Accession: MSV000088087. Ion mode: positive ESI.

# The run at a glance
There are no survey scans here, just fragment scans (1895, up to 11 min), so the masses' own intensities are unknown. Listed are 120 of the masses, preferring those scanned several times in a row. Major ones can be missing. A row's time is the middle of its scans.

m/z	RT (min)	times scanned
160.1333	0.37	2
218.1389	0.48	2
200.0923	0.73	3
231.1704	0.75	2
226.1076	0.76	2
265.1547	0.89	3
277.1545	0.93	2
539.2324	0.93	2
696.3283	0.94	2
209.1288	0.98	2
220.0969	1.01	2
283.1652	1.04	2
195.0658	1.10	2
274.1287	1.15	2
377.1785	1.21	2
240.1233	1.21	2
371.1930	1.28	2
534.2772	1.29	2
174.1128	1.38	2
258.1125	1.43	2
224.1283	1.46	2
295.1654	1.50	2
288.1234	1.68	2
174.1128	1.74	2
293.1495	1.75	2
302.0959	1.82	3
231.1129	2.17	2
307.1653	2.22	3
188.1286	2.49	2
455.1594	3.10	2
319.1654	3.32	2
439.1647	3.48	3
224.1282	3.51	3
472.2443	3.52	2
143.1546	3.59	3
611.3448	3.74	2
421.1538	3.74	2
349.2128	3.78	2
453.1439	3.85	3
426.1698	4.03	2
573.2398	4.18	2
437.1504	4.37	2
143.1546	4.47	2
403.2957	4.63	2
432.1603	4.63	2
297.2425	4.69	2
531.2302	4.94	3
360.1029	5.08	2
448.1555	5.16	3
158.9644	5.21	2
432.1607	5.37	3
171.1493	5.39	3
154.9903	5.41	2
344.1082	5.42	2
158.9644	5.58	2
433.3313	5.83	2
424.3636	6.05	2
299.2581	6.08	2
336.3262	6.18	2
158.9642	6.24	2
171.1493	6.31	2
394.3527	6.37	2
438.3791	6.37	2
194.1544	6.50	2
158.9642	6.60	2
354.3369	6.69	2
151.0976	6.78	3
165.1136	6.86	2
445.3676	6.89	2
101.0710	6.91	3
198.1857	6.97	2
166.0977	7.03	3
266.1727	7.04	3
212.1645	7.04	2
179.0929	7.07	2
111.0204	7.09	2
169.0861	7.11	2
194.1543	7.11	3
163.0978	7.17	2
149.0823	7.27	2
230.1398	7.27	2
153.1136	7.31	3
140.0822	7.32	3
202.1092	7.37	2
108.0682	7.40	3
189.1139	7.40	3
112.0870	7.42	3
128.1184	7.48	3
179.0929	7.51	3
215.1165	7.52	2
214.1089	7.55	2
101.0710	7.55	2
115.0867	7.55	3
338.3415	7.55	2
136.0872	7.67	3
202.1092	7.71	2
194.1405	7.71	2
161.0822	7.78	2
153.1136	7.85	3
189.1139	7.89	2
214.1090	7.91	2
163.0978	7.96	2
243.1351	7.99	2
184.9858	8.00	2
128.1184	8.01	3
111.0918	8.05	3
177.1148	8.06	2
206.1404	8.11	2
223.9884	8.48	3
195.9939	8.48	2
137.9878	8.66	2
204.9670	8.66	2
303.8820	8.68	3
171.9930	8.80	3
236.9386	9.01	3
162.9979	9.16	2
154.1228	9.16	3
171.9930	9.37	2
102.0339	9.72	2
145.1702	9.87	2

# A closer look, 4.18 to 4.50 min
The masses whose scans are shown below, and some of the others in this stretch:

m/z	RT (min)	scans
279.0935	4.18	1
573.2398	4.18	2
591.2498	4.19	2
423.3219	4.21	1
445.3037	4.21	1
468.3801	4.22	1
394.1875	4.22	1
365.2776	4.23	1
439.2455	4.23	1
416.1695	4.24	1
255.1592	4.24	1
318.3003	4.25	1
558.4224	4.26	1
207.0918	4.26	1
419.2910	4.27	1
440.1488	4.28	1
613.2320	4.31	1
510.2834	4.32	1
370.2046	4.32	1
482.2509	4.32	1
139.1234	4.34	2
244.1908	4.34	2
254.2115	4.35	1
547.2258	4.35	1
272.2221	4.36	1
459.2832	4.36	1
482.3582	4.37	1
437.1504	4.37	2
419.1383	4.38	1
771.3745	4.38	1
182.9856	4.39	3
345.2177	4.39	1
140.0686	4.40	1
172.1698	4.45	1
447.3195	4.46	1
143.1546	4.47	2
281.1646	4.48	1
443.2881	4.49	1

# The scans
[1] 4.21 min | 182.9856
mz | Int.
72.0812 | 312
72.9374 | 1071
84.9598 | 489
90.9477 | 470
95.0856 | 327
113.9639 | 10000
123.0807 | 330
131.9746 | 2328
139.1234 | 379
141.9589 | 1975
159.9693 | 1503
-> Reads as inorganic or metal-containing ion.

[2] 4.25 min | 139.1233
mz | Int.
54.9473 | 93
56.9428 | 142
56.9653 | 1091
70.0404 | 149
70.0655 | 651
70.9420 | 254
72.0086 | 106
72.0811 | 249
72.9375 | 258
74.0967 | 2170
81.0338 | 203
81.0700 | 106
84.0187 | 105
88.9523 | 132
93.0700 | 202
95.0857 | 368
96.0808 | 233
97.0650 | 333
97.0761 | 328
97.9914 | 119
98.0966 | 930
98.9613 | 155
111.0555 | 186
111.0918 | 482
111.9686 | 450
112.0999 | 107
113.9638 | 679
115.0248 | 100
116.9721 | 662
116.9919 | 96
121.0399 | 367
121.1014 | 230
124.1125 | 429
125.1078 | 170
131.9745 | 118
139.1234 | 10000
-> Ion formula probably C8H15N2+. The call may need more than this one scan.
Annotated peaks: 139.1234 = C8H15N2+ (precursor) | 125.1078 = C7H13N2+ loss of CH2 | 111.0918 = C6H11N2+ loss of C2H4 | 98.0966 = C6H12N+ loss of C2H3N | 97.0761 = C5H9N2+ loss of C3H6 | 96.0808 = C6H10N+ loss of C2H5N | 95.0857 = C7H11+ loss of CH4N2 | 93.0700 = C7H9+ loss of CH6N2 | 81.0700 = C6H9+ loss of C2H6N2 | 74.0967 = C4H12N+ loss of C4H3N | 72.0811 = C4H10N+ loss of C4H5N | 70.0655 = C4H8N+ loss of C4H7N

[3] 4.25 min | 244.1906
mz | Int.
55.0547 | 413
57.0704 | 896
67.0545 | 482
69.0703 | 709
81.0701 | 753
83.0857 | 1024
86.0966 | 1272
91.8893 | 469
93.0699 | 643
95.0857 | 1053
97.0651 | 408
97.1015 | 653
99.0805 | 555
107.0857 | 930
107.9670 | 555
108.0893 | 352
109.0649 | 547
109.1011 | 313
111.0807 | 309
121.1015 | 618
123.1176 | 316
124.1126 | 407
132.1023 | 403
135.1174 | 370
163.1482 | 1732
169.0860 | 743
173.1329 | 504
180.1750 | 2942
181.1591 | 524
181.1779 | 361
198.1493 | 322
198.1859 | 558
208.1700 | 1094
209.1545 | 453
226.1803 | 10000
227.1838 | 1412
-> C13H26NO3+; most likely C13H25NO3 as [M+H]+. No structure assigned. Likely class: Fatty Acyls.
Annotated peaks: 226.1803 = C13H24NO2+ loss of H2O | 209.1545 = C13H21O2+ loss of H2O + NH3 | 208.1700 = C13H22NO+ loss of 2 H2O | 198.1859 = C12H24NO+ loss of CH2O2 | 181.1591 = C12H21O+ loss of CH5NO2 | 180.1750 = C12H22N+ loss of CH2O2 + H2O | 173.1329 = C13H17+ | 163.1482 = C12H19+ | 132.1023 = C6H14NO2+ | 124.1126 = C8H14N+ | 121.1015 = C9H13+ | 109.0649 = C7H9O+ | 107.0857 = C8H11+ | 99.0805 = C6H11O+ | 97.1015 = C7H13+ | 97.0651 = C6H9O+ | 95.0857 = C7H11+ | 93.0699 = C7H9+ | 86.0966 = C5H12N+ | 83.0857 = C6H11+ | 81.0701 = C6H9+ | 69.0703 = C5H9+ | 67.0545 = C5H7+ | 57.0704 = C4H9+ | 55.0547 = C4H7+
Chance of each structure for C13H25NO3 [M+H]+: 13-amino-13-oxotridecanoic acid, NC(=O)CCCCCCCCCCCC(=O)O (in silico): 21% | something else: 79%

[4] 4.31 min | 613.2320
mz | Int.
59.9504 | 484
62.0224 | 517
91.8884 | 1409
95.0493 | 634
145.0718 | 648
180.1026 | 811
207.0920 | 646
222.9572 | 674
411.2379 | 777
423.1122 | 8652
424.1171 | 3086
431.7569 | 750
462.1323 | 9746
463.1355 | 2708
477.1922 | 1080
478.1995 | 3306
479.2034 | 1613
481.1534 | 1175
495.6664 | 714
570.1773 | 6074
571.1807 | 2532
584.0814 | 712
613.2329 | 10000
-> C33H35FN2NaO7+; most likely C33H35FN2O7 as [M+Na]+. No structure assigned. Another ion of the same compound would help confirm this.
Annotated peaks: 613.2329 = C33H35FN2NaO7+ (precursor) | 570.1773 = C30H28FN2NaO7+• | 477.1922 = C28H29O7+ | 423.1122 = C24H17FN2NaO3+ | 207.0920 = C14H11N2+ | 95.0493 = C6H7O+

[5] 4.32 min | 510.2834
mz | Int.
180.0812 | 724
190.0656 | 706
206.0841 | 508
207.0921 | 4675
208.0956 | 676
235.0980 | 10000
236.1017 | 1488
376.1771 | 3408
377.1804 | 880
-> Ion formula probably C28H41NNaO6+. Another ion of the same compound would help confirm this.
Annotated peaks: 376.1771 = C20H26NO6+ | 235.0980 = C14H14NNaO+• | 190.0656 = C14H8N+ | 180.0812 = C13H10N+

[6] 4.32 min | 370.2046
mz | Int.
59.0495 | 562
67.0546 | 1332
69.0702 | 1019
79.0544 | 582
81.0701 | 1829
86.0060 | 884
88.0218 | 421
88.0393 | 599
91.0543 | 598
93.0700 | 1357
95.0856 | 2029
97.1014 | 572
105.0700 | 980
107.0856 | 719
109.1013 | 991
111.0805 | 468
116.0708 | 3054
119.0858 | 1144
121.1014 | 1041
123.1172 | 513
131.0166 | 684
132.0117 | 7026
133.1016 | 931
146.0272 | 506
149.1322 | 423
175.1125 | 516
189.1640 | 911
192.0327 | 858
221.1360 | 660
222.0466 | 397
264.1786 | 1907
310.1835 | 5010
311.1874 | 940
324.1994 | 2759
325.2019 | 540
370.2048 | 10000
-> C19H32NO4S+; most likely C19H31NO4S as [M+H]+. No structure assigned. Likely class: Carboxylic acids and derivatives.
Annotated peaks: 370.2048 = C19H32NO4S+ (precursor) | 324.1994 = C18H30NO2S+ loss of CH2O2 | 310.1835 = C17H28NO2S+ loss of C2H4O2 | 264.1786 = C16H26NS+ | 192.0327 = C6H10NO4S+ | 189.1640 = C14H21+ | 175.1125 = C12H15O+ | 149.1322 = C11H17+ | 146.0272 = C5H8NO2S+ | 133.1016 = C10H13+ | 132.0117 = C4H6NO2S+ | 131.0166 = C5H7O2S+ | 123.1172 = C9H15+ | 121.1014 = C9H13+ | 119.0858 = C9H11+ | 116.0708 = C5H10NO2+ | 111.0805 = C7H11O+ | 109.1013 = C8H13+ | 107.0856 = C8H11+ | 105.0700 = C8H9+ | 97.1014 = C7H13+ | 95.0856 = C7H11+ | 93.0700 = C7H9+ | 91.0543 = C7H7+ | 88.0393 = C3H6NO2+ | 88.0218 = C3H6NS+ | 86.0060 = C3H4NS+ | 81.0701 = C6H9+ | 79.0544 = C6H7+ | 69.0702 = C5H9+ | 67.0546 = C5H7+ | 59.0495 = C3H7O+

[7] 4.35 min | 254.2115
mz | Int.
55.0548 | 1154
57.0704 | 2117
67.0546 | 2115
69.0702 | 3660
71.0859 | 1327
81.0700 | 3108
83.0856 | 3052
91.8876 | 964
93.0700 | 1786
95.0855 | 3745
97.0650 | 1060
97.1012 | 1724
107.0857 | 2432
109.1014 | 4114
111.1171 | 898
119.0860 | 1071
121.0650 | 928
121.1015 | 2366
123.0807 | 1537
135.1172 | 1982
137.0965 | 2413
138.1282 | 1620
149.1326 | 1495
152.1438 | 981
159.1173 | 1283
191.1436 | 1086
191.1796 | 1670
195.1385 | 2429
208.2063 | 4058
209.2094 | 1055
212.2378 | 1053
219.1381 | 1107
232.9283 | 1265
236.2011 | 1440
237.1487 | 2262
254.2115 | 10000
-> Composition C15H28NO2+; not identified further.
Annotated peaks: 254.2115 = C15H28NO2+ (precursor) | 236.2011 = C15H26NO+ loss of H2O | 208.2063 = C14H26N+ loss of CH2O2 | 195.1385 = C12H19O2+ loss of C3H9N | 191.1796 = C14H23+ loss of CH5NO2 | 191.1436 = C13H19O+ | 159.1173 = C12H15+ | 152.1438 = C10H18N+ | 149.1326 = C11H17+ | 138.1282 = C9H16N+ | 137.0965 = C9H13O+ | 135.1172 = C10H15+ | 123.0807 = C8H11O+ | 121.1015 = C9H13+ | 121.0650 = C8H9O+ | 119.0860 = C9H11+ | 111.1171 = C8H15+ | 109.1014 = C8H13+ | 107.0857 = C8H11+ | 97.1012 = C7H13+ | 97.0650 = C6H9O+ | 95.0855 = C7H11+ | 93.0700 = C7H9+ | 83.0856 = C6H11+ | 81.0700 = C6H9+ | 71.0859 = C5H11+ | 69.0702 = C5H9+ | 67.0546 = C5H7+ | 57.0704 = C4H9+ | 55.0548 = C4H7+

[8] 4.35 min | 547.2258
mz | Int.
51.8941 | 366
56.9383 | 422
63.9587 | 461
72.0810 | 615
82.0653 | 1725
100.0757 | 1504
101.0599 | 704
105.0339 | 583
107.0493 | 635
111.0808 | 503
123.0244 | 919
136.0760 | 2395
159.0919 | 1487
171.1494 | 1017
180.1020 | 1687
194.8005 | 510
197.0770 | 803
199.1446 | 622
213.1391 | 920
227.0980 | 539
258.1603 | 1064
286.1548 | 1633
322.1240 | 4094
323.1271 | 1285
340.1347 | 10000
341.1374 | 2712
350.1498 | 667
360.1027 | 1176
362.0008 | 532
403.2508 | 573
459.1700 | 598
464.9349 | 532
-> Fragments with one fitting formula: 171.1494 C9H19N2O+, 159.0919 C10H11N2+, 136.0760 C8H10NO+, 111.0808 C7H11O+, 107.0493 C7H7O+, 101.0599 C5H9O2+, 100.0757 C5H10NO+, 82.0653 C5H8N+, 72.0810 C4H10N+.

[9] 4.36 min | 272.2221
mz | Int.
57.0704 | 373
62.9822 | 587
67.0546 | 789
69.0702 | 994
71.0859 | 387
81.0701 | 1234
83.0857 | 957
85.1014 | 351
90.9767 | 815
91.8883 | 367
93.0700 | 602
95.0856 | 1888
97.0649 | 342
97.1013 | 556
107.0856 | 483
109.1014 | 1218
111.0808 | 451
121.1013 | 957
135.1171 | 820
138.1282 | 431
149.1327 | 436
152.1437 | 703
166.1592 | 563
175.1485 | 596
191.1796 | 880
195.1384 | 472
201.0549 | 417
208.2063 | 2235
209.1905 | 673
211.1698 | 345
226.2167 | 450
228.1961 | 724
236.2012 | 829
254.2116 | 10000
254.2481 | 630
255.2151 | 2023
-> C15H30NO3+; most likely C15H29NO3 as [M+H]+. No structure assigned.
Annotated peaks: 254.2116 = C15H28NO2+ loss of H2O | 236.2012 = C15H26NO+ loss of 2 H2O | 228.1961 = C13H26NO2+ loss of C2H4O | 226.2167 = C14H28NO+ loss of CH2O2 | 209.1905 = C14H25O+ loss of CH5NO2 | 208.2063 = C14H26N+ loss of CH2O2 + H2O | 195.1384 = C12H19O2+ | 191.1796 = C14H23+ | 175.1485 = C13H19+ | 166.1592 = C11H20N+ | 152.1437 = C10H18N+ | 149.1327 = C11H17+ | 138.1282 = C9H16N+ | 135.1171 = C10H15+ | 121.1013 = C9H13+ | 111.0808 = C7H11O+ | 109.1014 = C8H13+ | 107.0856 = C8H11+ | 97.1013 = C7H13+ | 95.0856 = C7H11+ | 93.0700 = C7H9+ | 83.0857 = C6H11+ | 81.0701 = C6H9+ | 69.0702 = C5H9+ | 67.0546 = C5H7+
Chance of each structure for C15H29NO3 [M+H]+: 15-amino-15-oxopentadecanoic acid, NC(=O)CCCCCCCCCCCCCC(=O)O (in silico): 16% | something else: 84%

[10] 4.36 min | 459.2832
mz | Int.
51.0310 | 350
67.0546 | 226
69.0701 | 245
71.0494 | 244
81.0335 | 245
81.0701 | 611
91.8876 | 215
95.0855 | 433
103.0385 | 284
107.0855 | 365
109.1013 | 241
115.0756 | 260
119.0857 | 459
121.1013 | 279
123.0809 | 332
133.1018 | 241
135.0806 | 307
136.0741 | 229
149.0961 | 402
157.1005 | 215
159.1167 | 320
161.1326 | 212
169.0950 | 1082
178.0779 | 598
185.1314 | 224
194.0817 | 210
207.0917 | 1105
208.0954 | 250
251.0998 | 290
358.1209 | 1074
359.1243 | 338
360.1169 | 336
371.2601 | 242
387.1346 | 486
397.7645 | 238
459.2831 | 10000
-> Ion formula probably C24H40N2NaO5+. Another ion of the same compound would help confirm this.
Annotated peaks: 459.2831 = C24H40N2NaO5+ (precursor) | 251.0998 = C10H16N2NaO4+ | 207.0917 = C14H11N2+ | 194.0817 = C10H12NO3+ | 178.0779 = C14H10+• | 169.0950 = C6H14N2NaO2+ | 161.1326 = C12H17+ | 159.1167 = C12H15+ | 157.1005 = C12H13+ | 149.0961 = C10H13O+ | 136.0741 = C6H11NNaO+ | 135.0806 = C9H11O+ | 133.1018 = C10H13+ | 123.0809 = C8H11O+ | 121.1013 = C9H13+ | 119.0857 = C9H11+ | 115.0756 = C6H11O2+ | 109.1013 = C8H13+ | 107.0855 = C8H11+ | 103.0385 = C4H7O3+ | 95.0855 = C7H11+ | 81.0701 = C6H9+ | 81.0335 = C5H5O+ | 71.0494 = C4H7O+ | 69.0701 = C5H9+ | 67.0546 = C5H7+

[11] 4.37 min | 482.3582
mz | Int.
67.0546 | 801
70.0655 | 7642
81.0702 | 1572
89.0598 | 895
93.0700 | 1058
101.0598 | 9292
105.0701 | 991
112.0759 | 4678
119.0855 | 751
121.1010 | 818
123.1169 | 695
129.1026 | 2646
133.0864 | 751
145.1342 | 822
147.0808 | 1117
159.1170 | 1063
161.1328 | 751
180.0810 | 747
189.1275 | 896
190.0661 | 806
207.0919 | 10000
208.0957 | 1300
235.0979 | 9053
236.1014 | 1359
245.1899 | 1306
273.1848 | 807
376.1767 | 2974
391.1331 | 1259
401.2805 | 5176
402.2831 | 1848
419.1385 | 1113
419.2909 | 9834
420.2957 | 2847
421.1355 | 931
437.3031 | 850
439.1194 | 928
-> Fragments with one fitting formula: 161.1328 C12H17+, 159.1170 C12H15+, 145.1342 C7H17N2O+, 133.0864 C6H13O3+, 129.1026 C6H13N2O+, 123.1169 C9H15+, 121.1010 C9H13+, 119.0855 C9H11+, 112.0759 C6H10NO+, 105.0701 C8H9+, 101.0598 C5H9O2+, 93.0700 C7H9+, 89.0598 C4H9O2+, 81.0702 C6H9+, 70.0655 C4H8N+, 67.0546 C5H7+.

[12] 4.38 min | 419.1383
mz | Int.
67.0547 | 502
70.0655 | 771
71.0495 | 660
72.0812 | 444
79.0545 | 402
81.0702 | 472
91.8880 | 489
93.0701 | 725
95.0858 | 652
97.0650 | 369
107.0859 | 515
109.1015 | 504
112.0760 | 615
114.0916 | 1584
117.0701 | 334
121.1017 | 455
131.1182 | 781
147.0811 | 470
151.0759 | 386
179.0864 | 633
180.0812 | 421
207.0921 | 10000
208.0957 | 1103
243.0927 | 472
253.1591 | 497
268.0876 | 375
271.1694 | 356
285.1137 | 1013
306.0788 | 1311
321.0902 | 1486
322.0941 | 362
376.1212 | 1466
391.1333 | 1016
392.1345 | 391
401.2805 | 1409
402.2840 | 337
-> C22H20ClN6O+; most likely C22H19ClN6O as [M+H]+. No structure assigned.
Annotated peaks: 321.0902 = C18H14ClN4+ loss of C4H6N2O | 306.0788 = C18H13ClN3+ | 285.1137 = C18H13N4+ | 243.0927 = C17H11N2+ | 207.0921 = C14H11N2+ | 180.0812 = C13H10N+ | 179.0864 = C14H11+ | 147.0811 = C10H11O+ | 121.1017 = C9H13+ | 114.0916 = C6H12NO+ | 112.0760 = C6H10NO+ | 109.1015 = C8H13+ | 107.0859 = C8H11+ | 95.0858 = C7H11+ | 93.0701 = C7H9+ | 81.0702 = C6H9+ | 79.0545 = C6H7+ | 72.0812 = C4H10N+ | 71.0495 = C4H7O+ | 70.0655 = C4H8N+ | 67.0547 = C5H7+

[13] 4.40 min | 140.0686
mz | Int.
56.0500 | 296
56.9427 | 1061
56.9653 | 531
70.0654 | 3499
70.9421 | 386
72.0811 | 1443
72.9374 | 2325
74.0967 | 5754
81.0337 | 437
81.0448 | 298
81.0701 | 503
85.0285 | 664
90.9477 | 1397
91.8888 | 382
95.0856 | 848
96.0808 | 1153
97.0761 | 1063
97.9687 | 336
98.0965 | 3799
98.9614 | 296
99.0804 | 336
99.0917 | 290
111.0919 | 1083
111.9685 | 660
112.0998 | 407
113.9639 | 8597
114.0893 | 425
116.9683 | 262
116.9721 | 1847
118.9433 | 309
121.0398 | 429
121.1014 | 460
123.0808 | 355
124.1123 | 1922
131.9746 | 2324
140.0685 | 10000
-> Fragments with one fitting formula: 72.0811 C4H10N+, 70.0654 C4H8N+.

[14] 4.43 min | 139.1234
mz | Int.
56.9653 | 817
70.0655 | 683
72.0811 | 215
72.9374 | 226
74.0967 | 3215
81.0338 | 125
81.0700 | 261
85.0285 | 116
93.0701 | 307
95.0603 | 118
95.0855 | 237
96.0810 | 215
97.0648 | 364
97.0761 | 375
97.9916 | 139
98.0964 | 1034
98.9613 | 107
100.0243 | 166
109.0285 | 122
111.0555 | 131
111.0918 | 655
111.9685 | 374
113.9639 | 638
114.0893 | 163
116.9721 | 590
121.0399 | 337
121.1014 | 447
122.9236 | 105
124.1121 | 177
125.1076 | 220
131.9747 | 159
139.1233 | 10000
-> Ion formula probably C8H15N2+. The call may need more than this one scan.
Annotated peaks: 139.1233 = C8H15N2+ (precursor) | 125.1076 = C7H13N2+ loss of CH2 | 111.0918 = C6H11N2+ loss of C2H4 | 98.0964 = C6H12N+ loss of C2H3N | 97.0761 = C5H9N2+ loss of C3H6 | 96.0810 = C6H10N+ loss of C2H5N | 95.0855 = C7H11+ loss of CH4N2 | 93.0701 = C7H9+ loss of CH6N2 | 81.0700 = C6H9+ loss of C2H6N2 | 74.0967 = C4H12N+ loss of C4H3N | 72.0811 = C4H10N+ loss of C4H5N | 70.0655 = C4H8N+ loss of C4H7N

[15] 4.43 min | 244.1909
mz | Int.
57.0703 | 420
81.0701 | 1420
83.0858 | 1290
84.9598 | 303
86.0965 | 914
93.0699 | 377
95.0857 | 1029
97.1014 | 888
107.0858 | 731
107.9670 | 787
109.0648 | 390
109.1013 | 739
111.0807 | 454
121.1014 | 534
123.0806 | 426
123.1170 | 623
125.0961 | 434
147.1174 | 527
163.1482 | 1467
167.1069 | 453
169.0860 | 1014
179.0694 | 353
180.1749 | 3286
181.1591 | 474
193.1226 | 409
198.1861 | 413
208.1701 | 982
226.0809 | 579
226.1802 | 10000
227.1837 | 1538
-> C13H26NO3+; most likely C13H25NO3 as [M+H]+. No structure assigned. Likely class: Fatty Acyls.
Annotated peaks: 226.1802 = C13H24NO2+ loss of H2O | 208.1701 = C13H22NO+ loss of 2 H2O | 198.1861 = C12H24NO+ loss of CH2O2 | 181.1591 = C12H21O+ loss of CH5NO2 | 180.1749 = C12H22N+ loss of CH2O2 + H2O | 167.1069 = C10H15O2+ | 163.1482 = C12H19+ | 147.1174 = C11H15+ | 125.0961 = C8H13O+ | 123.1170 = C9H15+ | 123.0806 = C8H11O+ | 121.1014 = C9H13+ | 111.0807 = C7H11O+ | 109.1013 = C8H13+ | 107.0858 = C8H11+ | 97.1014 = C7H13+ | 95.0857 = C7H11+ | 86.0965 = C5H12N+ | 83.0858 = C6H11+ | 81.0701 = C6H9+ | 57.0703 = C4H9+
Chance of each structure for C13H25NO3 [M+H]+: 13-amino-13-oxotridecanoic acid, NC(=O)CCCCCCCCCCCC(=O)O (in silico): 21% | something else: 79%

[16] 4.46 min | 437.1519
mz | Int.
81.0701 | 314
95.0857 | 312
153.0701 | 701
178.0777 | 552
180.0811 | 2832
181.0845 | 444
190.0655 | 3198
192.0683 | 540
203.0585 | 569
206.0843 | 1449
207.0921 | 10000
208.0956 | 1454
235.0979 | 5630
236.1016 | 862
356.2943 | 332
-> Formula candidates: C15H25N4O11+ 0.24.

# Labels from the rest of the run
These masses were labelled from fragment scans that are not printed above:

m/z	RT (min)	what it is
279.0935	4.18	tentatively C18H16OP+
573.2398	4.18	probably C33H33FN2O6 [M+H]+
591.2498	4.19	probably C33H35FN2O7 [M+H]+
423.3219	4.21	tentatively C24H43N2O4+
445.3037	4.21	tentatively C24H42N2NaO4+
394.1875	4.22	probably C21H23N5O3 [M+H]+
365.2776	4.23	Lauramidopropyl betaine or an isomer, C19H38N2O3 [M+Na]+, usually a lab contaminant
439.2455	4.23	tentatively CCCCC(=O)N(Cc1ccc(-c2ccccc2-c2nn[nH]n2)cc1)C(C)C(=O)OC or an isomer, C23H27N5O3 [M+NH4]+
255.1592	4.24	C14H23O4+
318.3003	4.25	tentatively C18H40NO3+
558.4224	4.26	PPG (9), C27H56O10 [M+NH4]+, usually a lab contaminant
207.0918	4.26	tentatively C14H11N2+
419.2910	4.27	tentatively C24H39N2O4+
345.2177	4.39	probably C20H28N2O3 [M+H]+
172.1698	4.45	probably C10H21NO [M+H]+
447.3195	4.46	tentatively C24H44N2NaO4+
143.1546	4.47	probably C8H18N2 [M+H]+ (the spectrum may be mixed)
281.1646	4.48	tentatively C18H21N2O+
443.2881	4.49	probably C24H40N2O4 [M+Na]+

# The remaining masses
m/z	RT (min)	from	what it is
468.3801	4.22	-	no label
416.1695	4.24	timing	probably [M+Na]+ of the molecule that gives 394.1875 (C21H23N5O3)
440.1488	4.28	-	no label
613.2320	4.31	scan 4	probably C33H35FN2O7 [M+Na]+
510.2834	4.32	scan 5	tentatively C28H41NNaO6+
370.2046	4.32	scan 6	probably C19H31NO4S [M+H]+
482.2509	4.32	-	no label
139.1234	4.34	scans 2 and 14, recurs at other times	tentatively C8H15N2+ (perhaps background, or a peak's tail)
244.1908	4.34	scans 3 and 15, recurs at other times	probably C13H25NO3 [M+H]+ (perhaps background, or a peak's tail)
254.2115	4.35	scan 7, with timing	probably [M+H-H2O]+ of the molecule that gives 272.2221 (C15H29NO3)
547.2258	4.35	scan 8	no label
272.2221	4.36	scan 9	probably C15H29NO3 [M+H]+
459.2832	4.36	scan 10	tentatively C24H40N2NaO5+
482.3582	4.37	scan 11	no label
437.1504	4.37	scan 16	no label
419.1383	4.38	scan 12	probably C22H19ClN6O [M+H]+
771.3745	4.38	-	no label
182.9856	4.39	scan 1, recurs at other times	probably an inorganic or metal-containing ion (perhaps background, or a peak's tail)
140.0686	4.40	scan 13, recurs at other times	no label (perhaps background, or a peak's tail)

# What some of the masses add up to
- At 4.22 min, 2 masses probably come from one molecule, C21H23N5O3: 394.1875 [M+H]+ and 416.1695 [M+Na]+.
- At 4.36 min, 2 masses probably come from one molecule, C15H29NO3: 272.2221 [M+H]+ and 254.2115 [M+H-H2O]+.